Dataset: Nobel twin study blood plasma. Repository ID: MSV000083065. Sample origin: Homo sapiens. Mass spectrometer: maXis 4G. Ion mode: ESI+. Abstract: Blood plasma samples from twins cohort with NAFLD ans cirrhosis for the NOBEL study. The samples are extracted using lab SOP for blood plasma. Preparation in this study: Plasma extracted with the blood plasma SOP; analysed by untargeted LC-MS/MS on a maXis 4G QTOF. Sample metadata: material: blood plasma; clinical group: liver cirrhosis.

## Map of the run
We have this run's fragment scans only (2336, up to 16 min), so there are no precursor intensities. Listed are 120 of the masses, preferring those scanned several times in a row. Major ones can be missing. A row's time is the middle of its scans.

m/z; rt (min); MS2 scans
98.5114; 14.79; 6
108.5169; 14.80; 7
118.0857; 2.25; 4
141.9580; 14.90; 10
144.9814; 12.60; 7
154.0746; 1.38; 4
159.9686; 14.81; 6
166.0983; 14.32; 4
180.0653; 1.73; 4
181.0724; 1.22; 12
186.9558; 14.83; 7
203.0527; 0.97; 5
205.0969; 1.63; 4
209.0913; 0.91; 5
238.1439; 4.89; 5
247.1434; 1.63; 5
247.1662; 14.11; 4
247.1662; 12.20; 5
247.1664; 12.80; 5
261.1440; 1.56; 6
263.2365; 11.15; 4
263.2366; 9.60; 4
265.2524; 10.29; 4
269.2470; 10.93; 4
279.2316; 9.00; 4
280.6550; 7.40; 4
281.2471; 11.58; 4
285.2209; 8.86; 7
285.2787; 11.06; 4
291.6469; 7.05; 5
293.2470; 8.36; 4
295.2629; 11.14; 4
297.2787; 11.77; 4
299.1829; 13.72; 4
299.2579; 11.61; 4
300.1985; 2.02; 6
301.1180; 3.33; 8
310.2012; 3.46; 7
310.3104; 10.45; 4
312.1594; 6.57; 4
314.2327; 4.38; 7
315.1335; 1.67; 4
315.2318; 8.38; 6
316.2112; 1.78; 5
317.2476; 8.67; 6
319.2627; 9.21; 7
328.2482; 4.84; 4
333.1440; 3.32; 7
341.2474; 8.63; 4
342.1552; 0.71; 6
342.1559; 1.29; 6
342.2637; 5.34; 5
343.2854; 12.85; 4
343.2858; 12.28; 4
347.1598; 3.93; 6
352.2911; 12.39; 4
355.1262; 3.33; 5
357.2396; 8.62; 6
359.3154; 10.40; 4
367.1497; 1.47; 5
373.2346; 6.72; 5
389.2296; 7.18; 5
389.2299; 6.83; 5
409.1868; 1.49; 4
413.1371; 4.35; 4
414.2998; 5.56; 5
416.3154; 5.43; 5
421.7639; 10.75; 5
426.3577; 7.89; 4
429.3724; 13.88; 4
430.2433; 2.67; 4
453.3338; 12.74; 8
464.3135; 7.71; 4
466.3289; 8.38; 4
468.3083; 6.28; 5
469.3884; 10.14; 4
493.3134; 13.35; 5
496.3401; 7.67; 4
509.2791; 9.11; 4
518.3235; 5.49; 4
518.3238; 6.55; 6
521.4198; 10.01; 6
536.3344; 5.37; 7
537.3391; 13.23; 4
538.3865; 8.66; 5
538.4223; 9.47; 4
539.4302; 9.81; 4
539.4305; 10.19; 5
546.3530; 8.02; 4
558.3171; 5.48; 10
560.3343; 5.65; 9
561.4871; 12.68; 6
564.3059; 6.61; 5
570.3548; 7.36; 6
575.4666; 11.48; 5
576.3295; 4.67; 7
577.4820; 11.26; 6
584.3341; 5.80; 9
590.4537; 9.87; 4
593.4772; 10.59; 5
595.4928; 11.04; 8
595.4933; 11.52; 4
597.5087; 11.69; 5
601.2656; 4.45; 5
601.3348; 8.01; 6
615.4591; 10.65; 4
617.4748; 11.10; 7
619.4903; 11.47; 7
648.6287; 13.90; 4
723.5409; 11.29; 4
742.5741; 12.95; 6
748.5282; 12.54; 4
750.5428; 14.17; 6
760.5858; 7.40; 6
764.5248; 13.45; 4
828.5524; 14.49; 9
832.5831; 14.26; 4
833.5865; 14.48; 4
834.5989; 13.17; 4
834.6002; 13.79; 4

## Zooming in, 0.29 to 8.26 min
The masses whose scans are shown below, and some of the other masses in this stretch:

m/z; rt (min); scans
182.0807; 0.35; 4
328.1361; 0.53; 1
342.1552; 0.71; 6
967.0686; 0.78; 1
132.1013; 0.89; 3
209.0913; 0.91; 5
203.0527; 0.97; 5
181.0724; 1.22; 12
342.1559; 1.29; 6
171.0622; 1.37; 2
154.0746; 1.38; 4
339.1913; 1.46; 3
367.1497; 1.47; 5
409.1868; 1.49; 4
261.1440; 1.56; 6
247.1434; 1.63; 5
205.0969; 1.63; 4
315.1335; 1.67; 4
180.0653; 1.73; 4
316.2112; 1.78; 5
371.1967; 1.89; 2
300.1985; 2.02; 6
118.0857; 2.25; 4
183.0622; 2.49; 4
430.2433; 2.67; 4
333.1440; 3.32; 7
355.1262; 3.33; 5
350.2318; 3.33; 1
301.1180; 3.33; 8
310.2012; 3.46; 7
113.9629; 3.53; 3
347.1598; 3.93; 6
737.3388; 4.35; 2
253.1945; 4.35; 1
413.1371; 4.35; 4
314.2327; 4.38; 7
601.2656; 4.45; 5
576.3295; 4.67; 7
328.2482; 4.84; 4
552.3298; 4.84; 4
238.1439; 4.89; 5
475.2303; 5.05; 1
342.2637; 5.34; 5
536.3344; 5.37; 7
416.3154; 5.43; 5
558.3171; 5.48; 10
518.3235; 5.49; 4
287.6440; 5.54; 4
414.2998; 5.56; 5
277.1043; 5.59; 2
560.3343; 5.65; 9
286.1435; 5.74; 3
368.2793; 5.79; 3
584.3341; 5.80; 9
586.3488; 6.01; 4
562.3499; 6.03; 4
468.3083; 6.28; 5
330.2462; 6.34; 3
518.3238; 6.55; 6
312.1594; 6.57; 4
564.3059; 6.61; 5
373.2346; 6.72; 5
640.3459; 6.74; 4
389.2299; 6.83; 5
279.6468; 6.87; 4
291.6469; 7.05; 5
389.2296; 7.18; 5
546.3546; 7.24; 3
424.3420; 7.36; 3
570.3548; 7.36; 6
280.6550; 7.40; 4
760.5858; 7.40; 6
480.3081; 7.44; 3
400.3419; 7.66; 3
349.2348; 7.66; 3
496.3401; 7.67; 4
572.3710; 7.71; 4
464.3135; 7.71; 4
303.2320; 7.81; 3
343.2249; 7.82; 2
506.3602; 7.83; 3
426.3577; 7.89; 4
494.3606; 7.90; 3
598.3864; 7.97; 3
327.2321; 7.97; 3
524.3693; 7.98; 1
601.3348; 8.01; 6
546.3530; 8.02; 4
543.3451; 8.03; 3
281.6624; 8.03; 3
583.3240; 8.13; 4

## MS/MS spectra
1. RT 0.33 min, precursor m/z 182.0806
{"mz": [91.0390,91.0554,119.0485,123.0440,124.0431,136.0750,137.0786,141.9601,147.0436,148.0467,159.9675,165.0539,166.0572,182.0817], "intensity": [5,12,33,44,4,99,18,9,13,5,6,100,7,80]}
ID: Neutral formula C9H11NO3 ([M+H]+); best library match Tyrosine, SMILES NC(Cc1ccc(O)cc1)C(=O)O.
Fragment ions: 119.0485: C8H7O+ (loss of CH5NO2); 123.0440: C7H7O2+ (loss of C2H5NO); 136.0750: C8H10NO+ (loss of CH2O2); 147.0436: C9H7O2+ (loss of H2O + NH3); 165.0539: C9H9O3+ (loss of NH3); 182.0817: precursor

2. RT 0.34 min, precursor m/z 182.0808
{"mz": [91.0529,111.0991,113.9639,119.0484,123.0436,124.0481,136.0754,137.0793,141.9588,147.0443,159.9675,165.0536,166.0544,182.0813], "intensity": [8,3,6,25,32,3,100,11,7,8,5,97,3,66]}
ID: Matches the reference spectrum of Tyrosine. Formula C9H11NO3, ion [M+H]+, structure NC(Cc1ccc(O)cc1)C(=O)O. Class: Organic acids and derivatives > Carboxylic acids and derivatives.
Fragment ions: 91.0529: C7H7+ (loss of C2H5NO3); 119.0484: C8H7O+ (loss of CH5NO2); 123.0436: C7H7O2+ (loss of C2H5NO); 136.0754: C8H10NO+ (loss of CH2O2); 147.0443: C9H7O2+ (loss of H2O + NH3); 165.0536: C9H9O3+ (loss of NH3); 182.0813: precursor

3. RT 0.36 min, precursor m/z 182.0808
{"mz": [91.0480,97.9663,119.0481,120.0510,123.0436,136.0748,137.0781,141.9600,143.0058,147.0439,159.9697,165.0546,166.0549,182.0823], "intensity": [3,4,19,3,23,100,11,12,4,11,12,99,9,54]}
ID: Neutral formula C9H11NO3 ([M+H]+); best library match Tyrosine, SMILES NC(Cc1ccc(O)cc1)C(=O)O. Class: Carboxylic acids and derivatives.
Fragment ions: 119.0481: C8H7O+ (loss of CH5NO2); 123.0436: C7H7O2+ (loss of C2H5NO); 136.0748: C8H10NO+ (loss of CH2O2); 147.0439: C9H7O2+ (loss of H2O + NH3); 165.0546: C9H9O3+ (loss of NH3); 182.0823: precursor

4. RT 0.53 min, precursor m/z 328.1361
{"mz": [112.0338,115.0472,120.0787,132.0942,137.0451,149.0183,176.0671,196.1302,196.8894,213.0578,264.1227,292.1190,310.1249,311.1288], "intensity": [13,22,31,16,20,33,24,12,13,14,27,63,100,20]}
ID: Neutral losses: H2O to 310.1249. Fragments with one fitting formula: 137.0451 C5H5N4O+.

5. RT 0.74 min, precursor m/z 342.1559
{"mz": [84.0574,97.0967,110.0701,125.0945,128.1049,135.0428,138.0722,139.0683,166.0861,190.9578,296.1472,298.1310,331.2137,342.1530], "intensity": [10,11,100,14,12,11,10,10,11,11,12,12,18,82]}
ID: Ion formula C17H20N5O3+; adduct and structure open.
Fragment ions: 110.0701: C5H8N3+; 135.0428: C8H7O2+; 166.0861: C9H12NO2+; 342.1530: precursor

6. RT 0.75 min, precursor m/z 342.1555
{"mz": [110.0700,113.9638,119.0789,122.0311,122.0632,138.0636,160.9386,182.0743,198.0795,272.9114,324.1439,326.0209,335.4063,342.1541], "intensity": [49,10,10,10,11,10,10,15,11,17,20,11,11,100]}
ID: Tentative composition C17H20N5O3+. This scan alone may not settle the call.

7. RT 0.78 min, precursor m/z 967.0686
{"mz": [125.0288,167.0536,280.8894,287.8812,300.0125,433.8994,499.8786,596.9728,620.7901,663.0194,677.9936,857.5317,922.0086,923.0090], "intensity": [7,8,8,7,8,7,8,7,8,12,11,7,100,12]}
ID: Neutral losses: C2H7N to 922.0086.

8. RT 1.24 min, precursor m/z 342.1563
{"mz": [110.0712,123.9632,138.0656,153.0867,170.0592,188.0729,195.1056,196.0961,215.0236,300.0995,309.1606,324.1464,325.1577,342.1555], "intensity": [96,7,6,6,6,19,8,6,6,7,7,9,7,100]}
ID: Ion formula C17H20N5O3+; adduct and structure open.
Fragment ions: 110.0712: C5H8N3+; 138.0656: C6H8N3O+; 170.0592: C11H8NO+; 196.0961: C10H14NO3+; 342.1555: precursor

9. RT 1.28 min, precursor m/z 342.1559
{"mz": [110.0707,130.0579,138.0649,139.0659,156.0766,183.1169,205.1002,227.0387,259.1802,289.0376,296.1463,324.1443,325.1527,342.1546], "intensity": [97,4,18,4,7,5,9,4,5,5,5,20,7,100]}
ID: Formula C17H19N5O3, ion [M+H]+. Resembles His Trp from METLIN (NC(Cc1c[nH]cn1)C(=O)NC(Cc1c[nH]c2ccccc12)C(=O)O) but not peak for peak; possibly an isomer.
Fragment ions: 110.0707: C5H8N3+; 138.0649: C6H8N3O+; 156.0766: C6H10N3O2+; 324.1443: C17H18N5O2+ (loss of H2O); 342.1546: precursor

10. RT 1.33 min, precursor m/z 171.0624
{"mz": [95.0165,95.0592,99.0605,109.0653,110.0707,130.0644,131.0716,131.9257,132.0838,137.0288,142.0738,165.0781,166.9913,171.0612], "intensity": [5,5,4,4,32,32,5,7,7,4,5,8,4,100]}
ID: Fragments with one fitting formula: 110.0707 C5H8N3+.

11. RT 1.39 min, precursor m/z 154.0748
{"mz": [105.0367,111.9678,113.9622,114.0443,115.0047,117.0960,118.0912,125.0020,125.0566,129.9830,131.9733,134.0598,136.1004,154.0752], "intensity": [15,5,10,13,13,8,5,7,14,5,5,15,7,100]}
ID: Unassigned.

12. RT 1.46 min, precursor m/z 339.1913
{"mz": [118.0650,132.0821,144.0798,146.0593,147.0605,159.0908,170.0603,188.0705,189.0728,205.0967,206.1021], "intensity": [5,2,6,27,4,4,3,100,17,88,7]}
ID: Fragments with one fitting formula: 144.0798 C10H10N+, 118.0650 C8H8N+. Tentative formulas, best first: C17H27N2O5+ 0.24.

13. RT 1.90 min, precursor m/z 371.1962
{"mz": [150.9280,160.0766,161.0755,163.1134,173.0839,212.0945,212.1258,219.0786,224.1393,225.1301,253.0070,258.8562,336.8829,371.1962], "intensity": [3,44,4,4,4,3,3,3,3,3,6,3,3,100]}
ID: Tentative composition C21H27N2O4+.

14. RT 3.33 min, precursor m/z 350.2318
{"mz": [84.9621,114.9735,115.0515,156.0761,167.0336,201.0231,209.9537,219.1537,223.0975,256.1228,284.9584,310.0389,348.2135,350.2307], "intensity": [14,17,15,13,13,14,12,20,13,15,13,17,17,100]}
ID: Tentative composition C20H32NO4+. Some main peaks are unassigned, so the spectrum may be mixed.

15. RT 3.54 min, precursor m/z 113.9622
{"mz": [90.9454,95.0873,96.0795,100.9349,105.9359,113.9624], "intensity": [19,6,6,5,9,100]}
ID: Reads as inorganic or metal-containing ion.

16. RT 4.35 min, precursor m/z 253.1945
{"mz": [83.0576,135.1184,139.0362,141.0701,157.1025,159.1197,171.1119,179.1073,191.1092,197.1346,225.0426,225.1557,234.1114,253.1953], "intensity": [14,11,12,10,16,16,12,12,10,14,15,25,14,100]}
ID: Ion formula C19H25+; adduct and structure open. This ion alone may not settle the call. Some main peaks are unassigned, so the spectrum may be mixed.

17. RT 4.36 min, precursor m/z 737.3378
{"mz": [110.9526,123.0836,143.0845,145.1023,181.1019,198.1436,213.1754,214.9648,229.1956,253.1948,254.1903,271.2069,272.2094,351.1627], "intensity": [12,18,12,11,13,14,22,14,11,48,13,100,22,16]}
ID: Tentative composition C38H57O10S2+. This ion alone may not settle the call.

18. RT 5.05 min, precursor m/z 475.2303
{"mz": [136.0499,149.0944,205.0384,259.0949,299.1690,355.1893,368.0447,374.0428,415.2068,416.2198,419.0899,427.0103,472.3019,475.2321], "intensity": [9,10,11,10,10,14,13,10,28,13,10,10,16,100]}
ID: Neutral losses: C2H4O2 to 415.2068.

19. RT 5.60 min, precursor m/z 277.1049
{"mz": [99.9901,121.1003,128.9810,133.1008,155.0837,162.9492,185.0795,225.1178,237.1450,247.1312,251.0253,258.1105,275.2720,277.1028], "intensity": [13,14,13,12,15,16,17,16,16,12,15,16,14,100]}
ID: Tentative composition C13H18NaO5+. This ion alone may not settle the call.

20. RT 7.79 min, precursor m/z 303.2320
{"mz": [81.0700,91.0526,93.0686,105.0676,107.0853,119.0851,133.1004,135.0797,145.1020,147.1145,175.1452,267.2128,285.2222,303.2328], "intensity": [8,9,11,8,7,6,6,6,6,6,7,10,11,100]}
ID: Fragments with one fitting formula: 135.0797 C9H11O+, 133.1004 C10H13+, 119.0851 C9H11+, 107.0853 C8H11+, 81.0700 C6H9+.

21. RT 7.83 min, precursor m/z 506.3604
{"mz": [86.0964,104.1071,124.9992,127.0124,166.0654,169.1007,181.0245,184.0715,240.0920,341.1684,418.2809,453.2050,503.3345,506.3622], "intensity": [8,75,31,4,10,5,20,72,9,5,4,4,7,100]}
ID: Tentative formulas, best first: C26H53NO6P+ 0.52. If right, neutral C26H52NO6P, [M+H]+. If C26H53NO6P+: assigned product ions: 181.0245 C5H10O5P+, 169.1007 C13H13+, 166.0654 C12H8N+, 124.9992 C2H6O4P+, 104.1071 C5H14NO+, 86.0964 C5H12N+. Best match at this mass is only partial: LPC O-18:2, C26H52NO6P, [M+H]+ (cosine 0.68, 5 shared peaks).

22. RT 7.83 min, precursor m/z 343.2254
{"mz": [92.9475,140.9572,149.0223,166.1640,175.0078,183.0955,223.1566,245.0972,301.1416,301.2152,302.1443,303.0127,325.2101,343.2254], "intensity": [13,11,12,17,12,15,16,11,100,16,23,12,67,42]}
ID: Ion formula C20H32NaO3+; adduct and structure open. This scan alone may not settle the call. Some main peaks are unassigned, so the spectrum may be mixed.

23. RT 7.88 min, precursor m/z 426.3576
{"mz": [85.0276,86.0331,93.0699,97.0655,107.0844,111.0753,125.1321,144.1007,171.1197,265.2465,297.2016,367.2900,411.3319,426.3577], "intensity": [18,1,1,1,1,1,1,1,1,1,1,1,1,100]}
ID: Ion formula C25H48NO4+; adduct and structure open. Class: Fatty Acyls. This scan alone may not settle the call.
Fragment ions: 85.0276: C4H5O2+; 93.0699: C7H9+; 144.1007: C7H14NO2+; 426.3577: precursor

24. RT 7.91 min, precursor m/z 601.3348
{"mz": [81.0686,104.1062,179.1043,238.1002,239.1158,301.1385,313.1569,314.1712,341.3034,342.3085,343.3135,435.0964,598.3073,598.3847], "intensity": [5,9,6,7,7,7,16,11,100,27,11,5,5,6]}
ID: Tentatively the lipid LPI 18:0 (C27H53O12P, [M+H]+). This scan alone may not settle the call.
Fragment ions: 81.0686: C6H9+; 301.1385: C11H26O7P+; 313.1569: C23H21O+; 314.1712: C16H26O6+•; 341.3034: C21H41O3+

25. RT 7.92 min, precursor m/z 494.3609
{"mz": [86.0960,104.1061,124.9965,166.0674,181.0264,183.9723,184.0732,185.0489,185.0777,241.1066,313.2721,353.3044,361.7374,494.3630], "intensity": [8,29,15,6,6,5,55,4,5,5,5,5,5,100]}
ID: Fragments with one fitting formula: 104.1061 C5H14NO+, 86.0960 C5H12N+.

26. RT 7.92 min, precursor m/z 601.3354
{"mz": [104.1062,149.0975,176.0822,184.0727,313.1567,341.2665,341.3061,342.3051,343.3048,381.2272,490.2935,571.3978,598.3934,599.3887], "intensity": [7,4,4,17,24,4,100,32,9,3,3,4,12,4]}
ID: Tentative composition C27H54O12P+. This scan alone may not settle the call.

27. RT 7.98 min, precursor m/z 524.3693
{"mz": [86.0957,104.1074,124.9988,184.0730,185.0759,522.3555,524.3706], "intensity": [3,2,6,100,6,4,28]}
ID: Fragments are those of a lysophosphatidylcholine. Mass fits LPC 18:0, C26H54NO7P, as [M+H]+.
Fragment ions: 124.9988: C2H6O4P+; 184.0730: C5H15NO4P+; 524.3706: precursor

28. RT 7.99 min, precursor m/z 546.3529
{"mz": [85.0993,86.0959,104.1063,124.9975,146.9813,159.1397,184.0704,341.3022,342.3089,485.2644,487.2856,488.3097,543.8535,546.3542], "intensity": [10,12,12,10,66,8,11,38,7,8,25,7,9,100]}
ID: Comes out with scan 27, and together they fit one molecule, C26H54NO7P, as [M+H]+ there and [M+Na]+ here. From this scan alone: Fragments with one fitting formula: 104.1063 C5H14NO+, 86.0959 C5H12N+.

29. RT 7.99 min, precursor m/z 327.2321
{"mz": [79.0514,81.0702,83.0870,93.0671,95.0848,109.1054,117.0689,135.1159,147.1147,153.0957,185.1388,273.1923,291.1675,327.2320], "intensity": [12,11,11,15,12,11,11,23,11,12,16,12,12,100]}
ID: Fragments with one fitting formula: 135.1159 C10H15+, 117.0689 C9H9+, 95.0848 C7H11+, 81.0702 C6H9+.

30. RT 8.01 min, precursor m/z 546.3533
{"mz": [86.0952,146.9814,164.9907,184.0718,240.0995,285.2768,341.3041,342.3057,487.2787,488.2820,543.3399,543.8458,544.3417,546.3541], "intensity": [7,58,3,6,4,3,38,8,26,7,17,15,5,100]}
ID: Comes out with scan 27, and the two masses fit one molecule, C26H54NO7P, as [M+H]+ there and [M+Na]+ here. Going by this scan only: Neutral losses: C3H9N to 487.2787. Tentative formulas, best first: C26H54NNaO7P+ 0.27. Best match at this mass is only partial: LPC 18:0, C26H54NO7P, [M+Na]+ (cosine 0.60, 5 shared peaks).

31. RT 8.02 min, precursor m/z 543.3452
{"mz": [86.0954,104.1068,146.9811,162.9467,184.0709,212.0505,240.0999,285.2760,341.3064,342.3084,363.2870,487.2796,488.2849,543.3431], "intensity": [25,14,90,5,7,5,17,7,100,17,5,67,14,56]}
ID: Neutral losses: C4H8 to 487.2796. Fragments with one fitting formula: 104.1068 C5H14NO+, 86.0954 C5H12N+.

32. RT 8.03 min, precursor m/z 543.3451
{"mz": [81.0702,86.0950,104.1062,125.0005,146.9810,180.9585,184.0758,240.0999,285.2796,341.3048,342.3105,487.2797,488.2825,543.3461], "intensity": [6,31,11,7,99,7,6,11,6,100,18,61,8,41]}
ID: Neutral losses: C4H8 to 487.2797. Fragments with one fitting formula: 104.1062 C5H14NO+, 81.0702 C6H9+.

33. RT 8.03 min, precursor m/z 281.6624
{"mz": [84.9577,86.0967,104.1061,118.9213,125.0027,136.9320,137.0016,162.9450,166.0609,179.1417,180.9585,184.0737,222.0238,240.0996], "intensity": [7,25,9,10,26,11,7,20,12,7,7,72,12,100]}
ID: No annotation.

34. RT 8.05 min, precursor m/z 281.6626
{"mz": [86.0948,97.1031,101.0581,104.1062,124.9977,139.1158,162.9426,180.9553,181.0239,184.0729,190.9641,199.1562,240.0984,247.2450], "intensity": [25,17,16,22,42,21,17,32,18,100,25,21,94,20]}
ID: Not annotated.

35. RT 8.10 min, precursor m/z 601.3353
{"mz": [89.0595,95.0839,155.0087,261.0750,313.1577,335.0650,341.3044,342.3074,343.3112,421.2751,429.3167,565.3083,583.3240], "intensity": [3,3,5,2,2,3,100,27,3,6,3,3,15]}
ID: Likely the lipid LPI 18:0 (C27H53O12P, [M+H]+). This scan alone may not settle the call.
Fragment ions: 341.3044: C21H41O3+; 583.3240: C27H52O11P+ (loss of H2O)

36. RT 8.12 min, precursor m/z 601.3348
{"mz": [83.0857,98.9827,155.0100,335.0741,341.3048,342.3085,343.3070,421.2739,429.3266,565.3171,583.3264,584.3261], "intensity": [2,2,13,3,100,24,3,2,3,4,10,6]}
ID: Likely the lipid LPI 18:0 (C27H53O12P, [M+H]+). This scan alone may not settle the call.
Fragment ions: 155.0100: C3H8O5P+; 341.3048: C21H41O3+

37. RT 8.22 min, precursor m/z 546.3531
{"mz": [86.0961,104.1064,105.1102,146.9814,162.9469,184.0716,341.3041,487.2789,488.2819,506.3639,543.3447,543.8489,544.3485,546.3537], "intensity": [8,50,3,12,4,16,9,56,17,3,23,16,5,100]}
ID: This mass peaks at the same time as that of scan 27, and the two masses fit one molecule, C26H54NO7P, as [M+H]+ there and [M+Na]+ here. Tentatively the lipid LPC 18:0 (C26H54NO7P, [M+Na]+).
Fragment ions: 86.0961: C5H12N+; 104.1064: C5H14NO+; 146.9814: C2H5NaO4P+; 341.3041: C21H41O3+; 487.2789: C23H45NaO7P+ (loss of C3H9N); 546.3537: precursor

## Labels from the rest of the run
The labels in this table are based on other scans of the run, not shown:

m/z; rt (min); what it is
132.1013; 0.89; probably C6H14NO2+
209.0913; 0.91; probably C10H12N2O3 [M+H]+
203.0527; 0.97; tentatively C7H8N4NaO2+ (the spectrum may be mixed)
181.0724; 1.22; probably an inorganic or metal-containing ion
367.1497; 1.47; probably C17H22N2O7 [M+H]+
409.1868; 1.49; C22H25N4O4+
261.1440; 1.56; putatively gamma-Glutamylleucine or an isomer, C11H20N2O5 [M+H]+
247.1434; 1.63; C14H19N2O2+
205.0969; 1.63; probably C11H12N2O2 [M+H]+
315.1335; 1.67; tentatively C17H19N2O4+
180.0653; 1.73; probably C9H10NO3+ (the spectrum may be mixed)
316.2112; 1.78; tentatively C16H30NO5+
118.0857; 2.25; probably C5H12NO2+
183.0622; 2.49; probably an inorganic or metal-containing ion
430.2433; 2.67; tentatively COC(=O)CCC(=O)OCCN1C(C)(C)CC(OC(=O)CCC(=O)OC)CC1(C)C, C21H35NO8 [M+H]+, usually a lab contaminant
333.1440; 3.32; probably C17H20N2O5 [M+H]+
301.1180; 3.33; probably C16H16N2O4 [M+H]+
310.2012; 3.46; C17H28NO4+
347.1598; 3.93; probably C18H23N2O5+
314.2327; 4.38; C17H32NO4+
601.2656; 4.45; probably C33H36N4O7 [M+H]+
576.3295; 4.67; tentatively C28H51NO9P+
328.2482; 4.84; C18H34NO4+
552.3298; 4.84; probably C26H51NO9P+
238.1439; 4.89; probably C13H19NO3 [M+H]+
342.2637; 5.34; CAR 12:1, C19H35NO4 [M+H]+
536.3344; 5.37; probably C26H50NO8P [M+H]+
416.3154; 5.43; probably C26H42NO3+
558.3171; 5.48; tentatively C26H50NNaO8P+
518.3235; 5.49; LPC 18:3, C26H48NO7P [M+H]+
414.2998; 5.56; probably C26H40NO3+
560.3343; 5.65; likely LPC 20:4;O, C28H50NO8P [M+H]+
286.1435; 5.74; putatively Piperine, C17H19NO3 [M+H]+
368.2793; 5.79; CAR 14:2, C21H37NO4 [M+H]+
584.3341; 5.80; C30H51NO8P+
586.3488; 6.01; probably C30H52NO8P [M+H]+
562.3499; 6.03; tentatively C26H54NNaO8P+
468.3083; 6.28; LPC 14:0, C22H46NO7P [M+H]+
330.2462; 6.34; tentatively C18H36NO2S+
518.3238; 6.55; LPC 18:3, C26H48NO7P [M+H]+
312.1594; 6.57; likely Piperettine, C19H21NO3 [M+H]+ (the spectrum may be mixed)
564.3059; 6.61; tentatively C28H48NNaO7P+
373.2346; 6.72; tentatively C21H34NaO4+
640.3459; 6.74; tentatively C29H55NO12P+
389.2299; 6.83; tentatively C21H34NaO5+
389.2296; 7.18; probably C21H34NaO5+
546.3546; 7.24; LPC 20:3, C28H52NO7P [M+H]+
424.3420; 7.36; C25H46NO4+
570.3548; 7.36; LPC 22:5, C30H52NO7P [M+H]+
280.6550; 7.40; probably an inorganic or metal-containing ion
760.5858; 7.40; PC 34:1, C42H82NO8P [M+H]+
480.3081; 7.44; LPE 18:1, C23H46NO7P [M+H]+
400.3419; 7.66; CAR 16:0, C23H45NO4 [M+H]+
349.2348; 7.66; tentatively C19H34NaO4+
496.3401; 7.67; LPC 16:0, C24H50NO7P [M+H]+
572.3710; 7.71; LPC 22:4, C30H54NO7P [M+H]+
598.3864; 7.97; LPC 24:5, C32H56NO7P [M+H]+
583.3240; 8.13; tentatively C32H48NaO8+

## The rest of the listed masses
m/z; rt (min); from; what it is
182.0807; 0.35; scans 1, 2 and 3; putatively Tyrosine, C9H11NO3 [M+H]+
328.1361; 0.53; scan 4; unknown
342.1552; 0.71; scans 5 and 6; C17H20N5O3+
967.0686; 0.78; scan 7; unknown
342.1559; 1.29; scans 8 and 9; tentatively His Trp from METLIN or an isomer, C17H19N5O3 [M+H]+
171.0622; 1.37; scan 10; unknown
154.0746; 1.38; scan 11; unknown
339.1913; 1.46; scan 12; unknown
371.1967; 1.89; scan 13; tentatively C21H27N2O4+
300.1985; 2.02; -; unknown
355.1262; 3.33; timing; probably [M+Na]+ of the molecule that gives 333.1440 (C17H20N2O5)
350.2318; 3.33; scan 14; tentatively C20H32NO4+ (the spectrum may be mixed)
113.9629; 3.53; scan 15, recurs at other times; probably an inorganic or metal-containing ion (perhaps background, or a peak's tail)
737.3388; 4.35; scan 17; tentatively C38H57O10S2+
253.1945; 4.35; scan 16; probably C19H25+ (the spectrum may be mixed)
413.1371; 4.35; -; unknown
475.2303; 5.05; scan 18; unknown
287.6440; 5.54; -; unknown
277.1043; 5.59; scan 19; tentatively C13H18NaO5+
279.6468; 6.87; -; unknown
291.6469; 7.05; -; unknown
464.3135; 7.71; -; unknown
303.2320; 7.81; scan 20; unknown
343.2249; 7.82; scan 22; probably C20H32NaO3+ (the spectrum may be mixed)
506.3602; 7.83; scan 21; unknown
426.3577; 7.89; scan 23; probably C25H48NO4+
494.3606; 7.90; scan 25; unknown
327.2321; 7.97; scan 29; unknown
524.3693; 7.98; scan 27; LPC 18:0, C26H54NO7P [M+H]+
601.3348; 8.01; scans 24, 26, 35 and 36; likely LPI 18:0, C27H53O12P [M+H]+
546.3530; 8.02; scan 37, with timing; probably [M+Na]+ of the molecule that gives 524.3693 (LPC 18:0)
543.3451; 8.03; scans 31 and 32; unknown
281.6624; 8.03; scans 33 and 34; unknown

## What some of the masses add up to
- At 3.32 min, 2 masses probably come from one molecule, C17H20N2O5: 333.1440 [M+H]+ and 355.1262 [M+Na]+.
- At 7.98 min, 2 masses probably come from one molecule, LPC 18:0 (C26H54NO7P): 524.3693 [M+H]+ and 546.3530 [M+Na]+.